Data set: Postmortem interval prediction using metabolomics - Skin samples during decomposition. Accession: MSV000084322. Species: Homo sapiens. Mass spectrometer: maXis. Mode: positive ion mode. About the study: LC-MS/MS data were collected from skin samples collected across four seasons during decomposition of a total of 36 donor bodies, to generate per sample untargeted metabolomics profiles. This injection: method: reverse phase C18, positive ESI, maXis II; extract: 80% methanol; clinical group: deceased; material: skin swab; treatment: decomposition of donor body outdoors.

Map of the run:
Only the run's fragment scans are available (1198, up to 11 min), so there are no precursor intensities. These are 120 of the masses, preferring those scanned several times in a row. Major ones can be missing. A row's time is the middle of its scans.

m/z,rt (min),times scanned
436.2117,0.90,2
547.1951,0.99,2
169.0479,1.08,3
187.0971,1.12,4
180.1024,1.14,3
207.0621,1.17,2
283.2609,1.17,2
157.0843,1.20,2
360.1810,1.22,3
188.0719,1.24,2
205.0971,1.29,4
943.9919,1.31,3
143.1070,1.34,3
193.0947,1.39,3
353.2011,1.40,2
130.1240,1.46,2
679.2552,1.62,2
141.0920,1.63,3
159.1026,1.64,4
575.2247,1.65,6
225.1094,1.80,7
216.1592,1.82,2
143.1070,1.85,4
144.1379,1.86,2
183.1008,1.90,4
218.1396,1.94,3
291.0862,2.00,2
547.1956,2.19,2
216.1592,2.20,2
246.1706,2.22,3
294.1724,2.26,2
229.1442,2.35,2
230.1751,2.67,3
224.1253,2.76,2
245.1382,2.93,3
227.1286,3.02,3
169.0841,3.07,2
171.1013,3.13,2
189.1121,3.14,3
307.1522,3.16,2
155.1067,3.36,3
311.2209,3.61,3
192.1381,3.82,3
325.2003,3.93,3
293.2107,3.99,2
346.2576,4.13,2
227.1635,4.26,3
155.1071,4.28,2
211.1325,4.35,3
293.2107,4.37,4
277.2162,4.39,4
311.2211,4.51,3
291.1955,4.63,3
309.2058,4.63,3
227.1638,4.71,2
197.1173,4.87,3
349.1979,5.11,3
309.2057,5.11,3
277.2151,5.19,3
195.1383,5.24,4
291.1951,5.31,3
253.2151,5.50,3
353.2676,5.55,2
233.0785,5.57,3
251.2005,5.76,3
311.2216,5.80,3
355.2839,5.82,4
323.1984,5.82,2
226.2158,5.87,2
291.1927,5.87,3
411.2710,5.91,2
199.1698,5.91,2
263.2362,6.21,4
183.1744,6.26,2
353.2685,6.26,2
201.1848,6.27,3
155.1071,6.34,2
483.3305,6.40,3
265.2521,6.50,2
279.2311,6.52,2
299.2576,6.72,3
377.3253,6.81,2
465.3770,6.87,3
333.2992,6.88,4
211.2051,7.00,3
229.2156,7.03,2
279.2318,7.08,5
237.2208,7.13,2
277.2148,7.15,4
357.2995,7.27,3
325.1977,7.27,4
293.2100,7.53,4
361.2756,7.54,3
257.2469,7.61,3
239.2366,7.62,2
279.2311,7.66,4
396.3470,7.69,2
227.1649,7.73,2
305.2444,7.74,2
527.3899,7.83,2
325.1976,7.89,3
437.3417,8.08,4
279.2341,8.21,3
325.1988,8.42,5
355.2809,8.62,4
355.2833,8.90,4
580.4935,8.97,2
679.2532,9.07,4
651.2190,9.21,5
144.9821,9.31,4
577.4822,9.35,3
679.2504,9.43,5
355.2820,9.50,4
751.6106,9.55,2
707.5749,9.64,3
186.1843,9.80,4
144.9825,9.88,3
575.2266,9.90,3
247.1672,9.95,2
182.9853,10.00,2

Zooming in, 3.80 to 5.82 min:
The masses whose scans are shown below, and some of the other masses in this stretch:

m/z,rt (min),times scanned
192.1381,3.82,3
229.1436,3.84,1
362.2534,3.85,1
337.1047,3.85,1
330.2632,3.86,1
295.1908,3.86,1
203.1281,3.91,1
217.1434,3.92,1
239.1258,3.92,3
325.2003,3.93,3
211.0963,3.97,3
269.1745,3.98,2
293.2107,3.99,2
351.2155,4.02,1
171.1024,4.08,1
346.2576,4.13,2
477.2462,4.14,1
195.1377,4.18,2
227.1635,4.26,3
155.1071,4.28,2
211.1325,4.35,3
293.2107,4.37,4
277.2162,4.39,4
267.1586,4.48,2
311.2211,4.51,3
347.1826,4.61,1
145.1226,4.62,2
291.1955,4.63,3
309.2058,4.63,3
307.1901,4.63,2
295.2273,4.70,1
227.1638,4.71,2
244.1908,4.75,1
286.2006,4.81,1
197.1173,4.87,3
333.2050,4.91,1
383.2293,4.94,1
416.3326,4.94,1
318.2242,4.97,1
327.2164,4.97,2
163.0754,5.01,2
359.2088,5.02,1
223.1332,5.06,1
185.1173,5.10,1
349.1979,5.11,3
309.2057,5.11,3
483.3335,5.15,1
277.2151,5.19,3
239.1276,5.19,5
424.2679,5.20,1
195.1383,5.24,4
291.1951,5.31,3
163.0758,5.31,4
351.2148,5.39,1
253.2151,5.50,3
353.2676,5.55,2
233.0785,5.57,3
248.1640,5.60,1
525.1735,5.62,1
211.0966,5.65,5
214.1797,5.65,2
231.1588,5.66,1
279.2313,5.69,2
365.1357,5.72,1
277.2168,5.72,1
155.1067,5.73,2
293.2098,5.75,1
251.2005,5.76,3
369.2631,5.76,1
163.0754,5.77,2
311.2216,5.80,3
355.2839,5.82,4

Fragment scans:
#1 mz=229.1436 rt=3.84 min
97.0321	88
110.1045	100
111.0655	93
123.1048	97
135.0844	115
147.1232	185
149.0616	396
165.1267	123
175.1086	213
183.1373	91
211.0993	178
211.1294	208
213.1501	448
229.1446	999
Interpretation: Ion formula C12H21O4+; adduct and structure open. This scan alone may not settle the call.

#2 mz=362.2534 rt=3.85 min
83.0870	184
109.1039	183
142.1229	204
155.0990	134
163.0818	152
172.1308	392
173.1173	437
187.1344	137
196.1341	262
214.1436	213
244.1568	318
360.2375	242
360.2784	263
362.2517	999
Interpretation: Fragments with one fitting formula: 83.0870 C6H11+. Formula: undetermined. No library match.

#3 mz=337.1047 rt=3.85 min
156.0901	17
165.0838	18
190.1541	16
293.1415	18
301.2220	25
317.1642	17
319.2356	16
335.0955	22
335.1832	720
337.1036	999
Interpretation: Tentative composition C18H18NaO5+. This ion alone may not settle the call.

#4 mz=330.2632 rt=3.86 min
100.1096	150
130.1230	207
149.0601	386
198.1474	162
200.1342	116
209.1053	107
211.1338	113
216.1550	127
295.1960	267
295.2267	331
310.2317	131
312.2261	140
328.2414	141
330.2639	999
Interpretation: Ion formula C18H36NO4+; adduct and structure open. This scan alone may not settle the call.

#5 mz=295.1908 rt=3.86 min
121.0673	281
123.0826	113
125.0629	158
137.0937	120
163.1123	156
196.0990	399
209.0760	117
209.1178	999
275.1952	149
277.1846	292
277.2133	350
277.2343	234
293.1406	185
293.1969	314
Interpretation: Tentative composition C17H27O4+. This scan alone may not settle the call.

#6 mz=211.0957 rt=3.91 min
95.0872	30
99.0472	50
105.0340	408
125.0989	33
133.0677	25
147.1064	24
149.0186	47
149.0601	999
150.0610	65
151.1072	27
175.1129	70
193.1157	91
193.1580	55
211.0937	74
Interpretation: Likely formula C11H14O4 ([M+H]+, ion C11H15O4+). This scan alone may not settle the call.
Peak assignments: 149.0601: C9H9O2+ (C2H6O2 lost); 105.0340: C7H5O+
Chance of each structure for C11H14O4 [M+H]+: 2-(2-Hydroxyethoxy)ethyl benzoate, O=C(OCCOCCO)c1ccccc1 0.22; 2-(methoxymethoxy)ethyl benzoate, COCOCCOC(=O)c1ccccc1 0.04; not listed 0.74

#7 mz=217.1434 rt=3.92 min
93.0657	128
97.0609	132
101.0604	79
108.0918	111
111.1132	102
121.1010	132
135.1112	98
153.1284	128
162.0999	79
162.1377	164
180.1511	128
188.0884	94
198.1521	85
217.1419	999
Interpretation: Ion formula C11H21O4+; adduct and structure open. This scan alone may not settle the call.

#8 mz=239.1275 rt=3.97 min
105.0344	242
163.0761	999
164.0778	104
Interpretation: Likely formula C13H18O4 ([M+H]+, ion C13H19O4+). Likely class: Benzene and substituted derivatives.
Peak assignments: 163.0761: C10H11O2+ (C3H8O2 lost); 105.0344: C7H5O+

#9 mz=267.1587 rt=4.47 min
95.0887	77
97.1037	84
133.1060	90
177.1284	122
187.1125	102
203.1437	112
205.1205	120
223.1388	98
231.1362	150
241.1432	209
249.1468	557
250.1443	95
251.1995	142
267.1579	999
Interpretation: Ion formula C15H23O4+; adduct and structure open.
Peak assignments: 267.1579: C15H23O4+ precursor; 249.1468: C15H21O3+ (H2O lost); 241.1432: C13H21O4+ (C2H2 lost); 231.1362: C15H19O2+ (2 H2O lost); 205.1205: C13H17O2+ (C2H6O2 lost); 203.1437: C14H19O+ (CH2O2 + H2O lost); 187.1125: C13H15O+; 177.1284: C12H17O+ (C3H6O3 lost)

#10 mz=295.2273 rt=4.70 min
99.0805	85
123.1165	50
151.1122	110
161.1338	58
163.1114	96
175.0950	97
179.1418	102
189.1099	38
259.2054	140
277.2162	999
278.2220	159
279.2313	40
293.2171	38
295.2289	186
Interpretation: Ion formula C18H31O3+; adduct and structure open.
Peak assignments: 295.2289: C18H31O3+ precursor; 277.2162: C18H29O2+ (H2O lost); 259.2054: C18H27O+ (2 H2O lost); 179.1418: C12H19O+; 163.1114: C11H15O+; 161.1338: C12H17+; 151.1122: C10H15O+; 123.1165: C9H15+; 99.0805: C6H11O+

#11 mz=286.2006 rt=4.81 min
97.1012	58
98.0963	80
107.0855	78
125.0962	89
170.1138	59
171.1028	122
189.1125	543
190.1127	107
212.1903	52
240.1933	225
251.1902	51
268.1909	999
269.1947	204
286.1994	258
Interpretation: Ion formula C15H28NO4+; adduct and structure open.
Peak assignments: 286.1994: C15H28NO4+ precursor; 268.1909: C15H26NO3+ (H2O lost); 240.1933: C14H26NO2+ (CH2O2 lost); 189.1125: C9H17O4+ (C6H11N lost); 171.1028: C9H15O3+; 125.0962: C8H13O+; 107.0855: C8H11+; 98.0963: C6H12N+; 97.1012: C7H13+

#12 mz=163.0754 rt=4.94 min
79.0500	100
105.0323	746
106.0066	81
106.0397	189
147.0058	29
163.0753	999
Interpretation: Likely formula C10H10O2 ([M+H]+, ion C10H11O2+).
Peak assignments: 163.0753: C10H11O2+ precursor; 105.0323: C7H5O+ (C3H6O lost)
Chance of each structure for C10H10O2 [M+H]+: Allyl benzoate, C=CCOC(=O)c1ccccc1 0.16; Benzoylacetone, CC(=O)CC(=O)c1ccccc1 0.16; 1-(7-methoxycyclohepta-1,3,4,6-tetraen-1-yl)ethanone, COC1=CC=C=CC=C1C(C)=O 0.16; not listed 0.52

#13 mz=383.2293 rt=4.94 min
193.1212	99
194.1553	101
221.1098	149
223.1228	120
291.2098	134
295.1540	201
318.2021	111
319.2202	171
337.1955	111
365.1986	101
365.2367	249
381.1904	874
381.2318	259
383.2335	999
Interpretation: Formula: undetermined. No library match.

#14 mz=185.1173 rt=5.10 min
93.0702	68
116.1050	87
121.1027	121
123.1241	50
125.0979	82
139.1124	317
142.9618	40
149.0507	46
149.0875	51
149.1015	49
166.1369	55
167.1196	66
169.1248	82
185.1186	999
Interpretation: Ion formula C10H17O3+; adduct and structure open.
Peak assignments: 185.1186: C10H17O3+ precursor; 139.1124: C9H15O+ (CH2O2 lost); 125.0979: C8H13O+ (C2H4O2 lost); 121.1027: C9H13+ (CH2O2 + H2O lost); 93.0702: C7H9+ (C3H8O3 lost)

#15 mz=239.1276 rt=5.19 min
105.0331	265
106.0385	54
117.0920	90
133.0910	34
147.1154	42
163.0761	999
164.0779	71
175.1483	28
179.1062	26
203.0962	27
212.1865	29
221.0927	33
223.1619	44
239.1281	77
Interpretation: Likely formula C13H18O4 ([M+H]+, ion C13H19O4+). Likely class: Benzene and substituted derivatives.
Peak assignments: 239.1281: C13H19O4+ precursor; 163.0761: C10H11O2+ (C3H8O2 lost); 147.1154: C11H15+ (C2H4O4 lost); 117.0920: C6H13O2+; 105.0331: C7H5O+

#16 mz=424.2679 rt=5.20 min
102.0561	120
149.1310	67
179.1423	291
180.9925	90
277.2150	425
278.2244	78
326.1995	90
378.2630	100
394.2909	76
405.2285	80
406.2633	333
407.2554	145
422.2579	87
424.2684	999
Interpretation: Ion formula C23H38NO6+; adduct and structure open.
Peak assignments: 424.2684: C23H38NO6+ precursor; 406.2633: C23H36NO5+ (H2O lost); 378.2630: C22H36NO4+ (CH2O2 lost); 326.1995: C17H28NO5+ (C6H10O lost); 277.2150: C18H29O2+; 179.1423: C12H19O+; 149.1310: C11H17+; 102.0561: C4H8NO2+

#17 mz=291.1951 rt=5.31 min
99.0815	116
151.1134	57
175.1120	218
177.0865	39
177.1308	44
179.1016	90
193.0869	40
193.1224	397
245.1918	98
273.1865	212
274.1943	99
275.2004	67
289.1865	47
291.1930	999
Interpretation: Ion formula C18H27O3+; adduct and structure open.
Peak assignments: 291.1930: C18H27O3+ precursor; 273.1865: C18H25O2+ (H2O lost); 245.1918: C17H25O+ (CH2O2 lost); 193.1224: C12H17O2+ (C6H10O lost); 193.0869: C11H13O3+ (C7H14 lost); 175.1120: C12H15O+; 151.1134: C10H15O+; 99.0815: C6H11O+

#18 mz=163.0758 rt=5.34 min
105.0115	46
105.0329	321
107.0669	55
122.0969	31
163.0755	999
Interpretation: Ion formula C10H11O2+; adduct and structure open.
Peak assignments: 163.0755: C10H11O2+ precursor; 105.0329: C7H5O+ (C3H6O lost)
Chance of each structure: Benzoylacetone, CC(=O)CC(=O)c1ccccc1 as [M+H]+ 0.23; Allyl benzoate, C=CCOC(=O)c1ccccc1 as [M+H]+ 0.10; 3-hydroxypropyl benzoate, O=C(OCCCO)c1ccccc1 as [M+H-H2O]+ 0.09; not listed 0.58

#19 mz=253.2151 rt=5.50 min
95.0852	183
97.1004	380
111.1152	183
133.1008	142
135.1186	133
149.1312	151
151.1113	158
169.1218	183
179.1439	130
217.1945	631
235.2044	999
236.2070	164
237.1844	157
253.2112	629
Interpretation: Ion formula C16H29O2+; adduct and structure open.
Peak assignments: 237.1844: C15H25O2+ (CH4 lost); 235.2044: C16H27O+ (H2O lost); 217.1945: C16H25+ (2 H2O lost); 179.1439: C12H19O+ (C4H10O lost); 169.1218: C10H17O2+ (C6H12 lost); 151.1113: C10H15O+; 149.1312: C11H17+; 135.1186: C10H15+; 133.1008: C10H13+; 111.1152: C8H15+; 97.1004: C7H13+; 95.0852: C7H11+

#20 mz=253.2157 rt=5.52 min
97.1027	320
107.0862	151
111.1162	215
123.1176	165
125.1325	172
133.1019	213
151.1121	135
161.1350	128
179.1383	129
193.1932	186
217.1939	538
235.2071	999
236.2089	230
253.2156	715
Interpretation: Ion formula C16H29O2+; adduct and structure open.
Peak assignments: 253.2156: C16H29O2+ precursor; 235.2071: C16H27O+ (H2O lost); 217.1939: C16H25+ (2 H2O lost); 193.1932: C14H25+ (C2H4O2 lost); 151.1121: C10H15O+; 133.1019: C10H13+; 125.1325: C9H17+; 123.1176: C9H15+; 111.1162: C8H15+; 107.0862: C8H11+; 97.1027: C7H13+

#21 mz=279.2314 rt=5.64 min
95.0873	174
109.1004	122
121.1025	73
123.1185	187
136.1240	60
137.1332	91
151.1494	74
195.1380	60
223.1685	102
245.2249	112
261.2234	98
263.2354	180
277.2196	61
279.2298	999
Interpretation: Ion formula C18H31O2+; adduct and structure open.
Peak assignments: 279.2298: C18H31O2+ precursor; 261.2234: C18H29O+ (H2O lost); 223.1685: C14H23O2+ (C4H8 lost); 195.1380: C12H19O2+ (C6H12 lost); 151.1494: C11H19+; 137.1332: C10H17+; 123.1185: C9H15+; 121.1025: C9H13+; 109.1004: C8H13+; 95.0873: C7H11+

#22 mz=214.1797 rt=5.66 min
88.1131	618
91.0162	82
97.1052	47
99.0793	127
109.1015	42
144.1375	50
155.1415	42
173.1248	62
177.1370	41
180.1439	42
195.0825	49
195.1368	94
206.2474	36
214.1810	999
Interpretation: Tentative composition C12H24NO2+.
Peak assignments: 214.1810: C12H24NO2+ precursor; 155.1415: C10H19O+ (C2H5NO lost); 144.1375: C8H18NO+ (C4H6O lost); 109.1015: C8H13+; 99.0793: C6H11O+; 88.1131: C5H14N+

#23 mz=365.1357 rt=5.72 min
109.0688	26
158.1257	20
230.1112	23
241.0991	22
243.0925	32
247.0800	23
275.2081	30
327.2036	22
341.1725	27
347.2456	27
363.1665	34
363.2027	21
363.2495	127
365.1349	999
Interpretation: Ion formula C20H22NaO5+; adduct and structure open. This ion alone may not settle the call.

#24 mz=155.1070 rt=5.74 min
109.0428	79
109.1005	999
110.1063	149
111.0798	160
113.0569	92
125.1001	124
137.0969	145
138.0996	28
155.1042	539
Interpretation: Precursor loses H2O to 137.0969. Tentative formulas, best first: C9H15O2+ 0.91. If right, neutral C9H14O2, [M+H]+. Under C9H15O2+: fragment formulas: 137.0969 C9H13O+, 111.0798 C7H11O+, 109.1005 C8H13+. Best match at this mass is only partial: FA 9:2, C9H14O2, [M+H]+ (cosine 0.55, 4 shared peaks).

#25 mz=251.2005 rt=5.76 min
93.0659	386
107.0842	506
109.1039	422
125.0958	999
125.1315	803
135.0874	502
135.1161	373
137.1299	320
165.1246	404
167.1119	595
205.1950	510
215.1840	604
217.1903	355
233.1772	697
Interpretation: Precursor loses CH2O2 to 205.1950. Fragments with one fitting formula: 125.1315 C9H17+. Formula: undetermined. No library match.

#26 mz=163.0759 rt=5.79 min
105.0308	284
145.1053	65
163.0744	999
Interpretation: Tentative composition C10H11O2+. This scan alone may not settle the call.

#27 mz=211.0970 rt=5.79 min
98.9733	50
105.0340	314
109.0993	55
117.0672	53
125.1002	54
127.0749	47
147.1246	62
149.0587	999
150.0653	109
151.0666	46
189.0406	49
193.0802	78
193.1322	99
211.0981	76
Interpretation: Likely 2-(2-Hydroxyethoxy)ethyl benzoate, O=C(OCCOCCO)c1ccccc1 (C11H14O4, [M+H]+). Likely class: Benzene and substituted derivatives. This scan alone may not settle the call.
Peak assignments: 211.0981: C11H15O4+ precursor; 149.0587: C9H9O2+ (C2H6O2 lost); 127.0749: C7H11O2+ (C4H4O2 lost); 105.0340: C7H5O+ benzoyl
Chance of each structure for C11H14O4 [M+H]+: 2-(2-Hydroxyethoxy)ethyl benzoate, O=C(OCCOCCO)c1ccccc1 0.71; not listed 0.29

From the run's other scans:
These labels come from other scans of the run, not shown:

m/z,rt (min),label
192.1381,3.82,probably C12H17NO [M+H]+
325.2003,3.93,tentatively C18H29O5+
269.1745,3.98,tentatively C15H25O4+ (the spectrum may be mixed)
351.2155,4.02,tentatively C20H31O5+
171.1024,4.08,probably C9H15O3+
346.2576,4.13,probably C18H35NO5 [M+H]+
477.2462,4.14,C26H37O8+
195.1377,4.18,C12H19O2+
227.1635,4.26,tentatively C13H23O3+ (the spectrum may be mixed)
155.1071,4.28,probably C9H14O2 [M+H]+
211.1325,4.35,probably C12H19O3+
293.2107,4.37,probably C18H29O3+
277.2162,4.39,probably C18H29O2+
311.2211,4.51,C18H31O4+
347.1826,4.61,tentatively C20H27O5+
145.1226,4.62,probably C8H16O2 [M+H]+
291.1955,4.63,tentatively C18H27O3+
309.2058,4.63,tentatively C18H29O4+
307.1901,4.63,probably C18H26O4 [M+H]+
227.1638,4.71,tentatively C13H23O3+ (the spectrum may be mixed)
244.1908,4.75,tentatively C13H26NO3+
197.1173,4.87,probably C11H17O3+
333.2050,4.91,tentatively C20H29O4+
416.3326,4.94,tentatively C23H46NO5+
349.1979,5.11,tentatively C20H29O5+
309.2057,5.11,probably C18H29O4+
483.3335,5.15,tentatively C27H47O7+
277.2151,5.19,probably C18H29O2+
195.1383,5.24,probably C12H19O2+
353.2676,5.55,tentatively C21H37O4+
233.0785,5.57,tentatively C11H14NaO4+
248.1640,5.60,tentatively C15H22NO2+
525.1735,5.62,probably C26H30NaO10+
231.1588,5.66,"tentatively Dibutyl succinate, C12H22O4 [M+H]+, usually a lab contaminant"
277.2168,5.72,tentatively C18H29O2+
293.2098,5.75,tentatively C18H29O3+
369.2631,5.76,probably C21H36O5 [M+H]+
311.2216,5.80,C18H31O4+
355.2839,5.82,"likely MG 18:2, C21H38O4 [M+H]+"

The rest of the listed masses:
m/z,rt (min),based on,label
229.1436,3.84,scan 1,probably C12H21O4+
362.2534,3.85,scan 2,unknown
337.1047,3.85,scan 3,tentatively C18H18NaO5+
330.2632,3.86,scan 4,probably C18H36NO4+
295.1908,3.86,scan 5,tentatively C17H27O4+
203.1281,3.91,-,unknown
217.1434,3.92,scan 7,probably C11H21O4+
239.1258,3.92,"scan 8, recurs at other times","probably C13H18O4 [M+H]+ (perhaps background, or a peak's tail)"
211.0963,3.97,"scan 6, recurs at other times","probably C11H14O4 [M+H]+ (perhaps background, or a peak's tail)"
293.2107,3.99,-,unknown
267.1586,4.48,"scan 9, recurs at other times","C15H23O4+ (perhaps background, or a peak's tail)"
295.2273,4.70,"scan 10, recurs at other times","C18H31O3+ (perhaps background, or a peak's tail)"
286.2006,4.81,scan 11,C15H28NO4+
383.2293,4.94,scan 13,unknown
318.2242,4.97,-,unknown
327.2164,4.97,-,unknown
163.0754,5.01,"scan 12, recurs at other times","probably C10H10O2 [M+H]+ (perhaps background, or a peak's tail)"
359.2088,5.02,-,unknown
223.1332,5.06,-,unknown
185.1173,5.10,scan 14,C10H17O3+
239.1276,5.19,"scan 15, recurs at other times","probably C13H18O4 [M+H]+ (perhaps background, or a peak's tail)"
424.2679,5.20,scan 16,C23H38NO6+
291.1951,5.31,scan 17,C18H27O3+
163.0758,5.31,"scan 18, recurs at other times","C10H11O2+ (perhaps background, or a peak's tail)"
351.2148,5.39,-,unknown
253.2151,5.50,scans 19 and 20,C16H29O2+
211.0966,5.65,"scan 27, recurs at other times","likely 2-(2-Hydroxyethoxy)ethyl benzoate, C11H14O4 [M+H]+, usually a lab contaminant (perhaps background, or a peak's tail)"
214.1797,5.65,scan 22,tentatively C12H24NO2+
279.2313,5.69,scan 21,C18H31O2+
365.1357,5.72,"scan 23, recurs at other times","probably C20H22NaO5+ (perhaps background, or a peak's tail)"
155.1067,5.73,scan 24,unknown
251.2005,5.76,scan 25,unknown
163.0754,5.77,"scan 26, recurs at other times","tentatively C10H11O2+ (perhaps background, or a peak's tail)"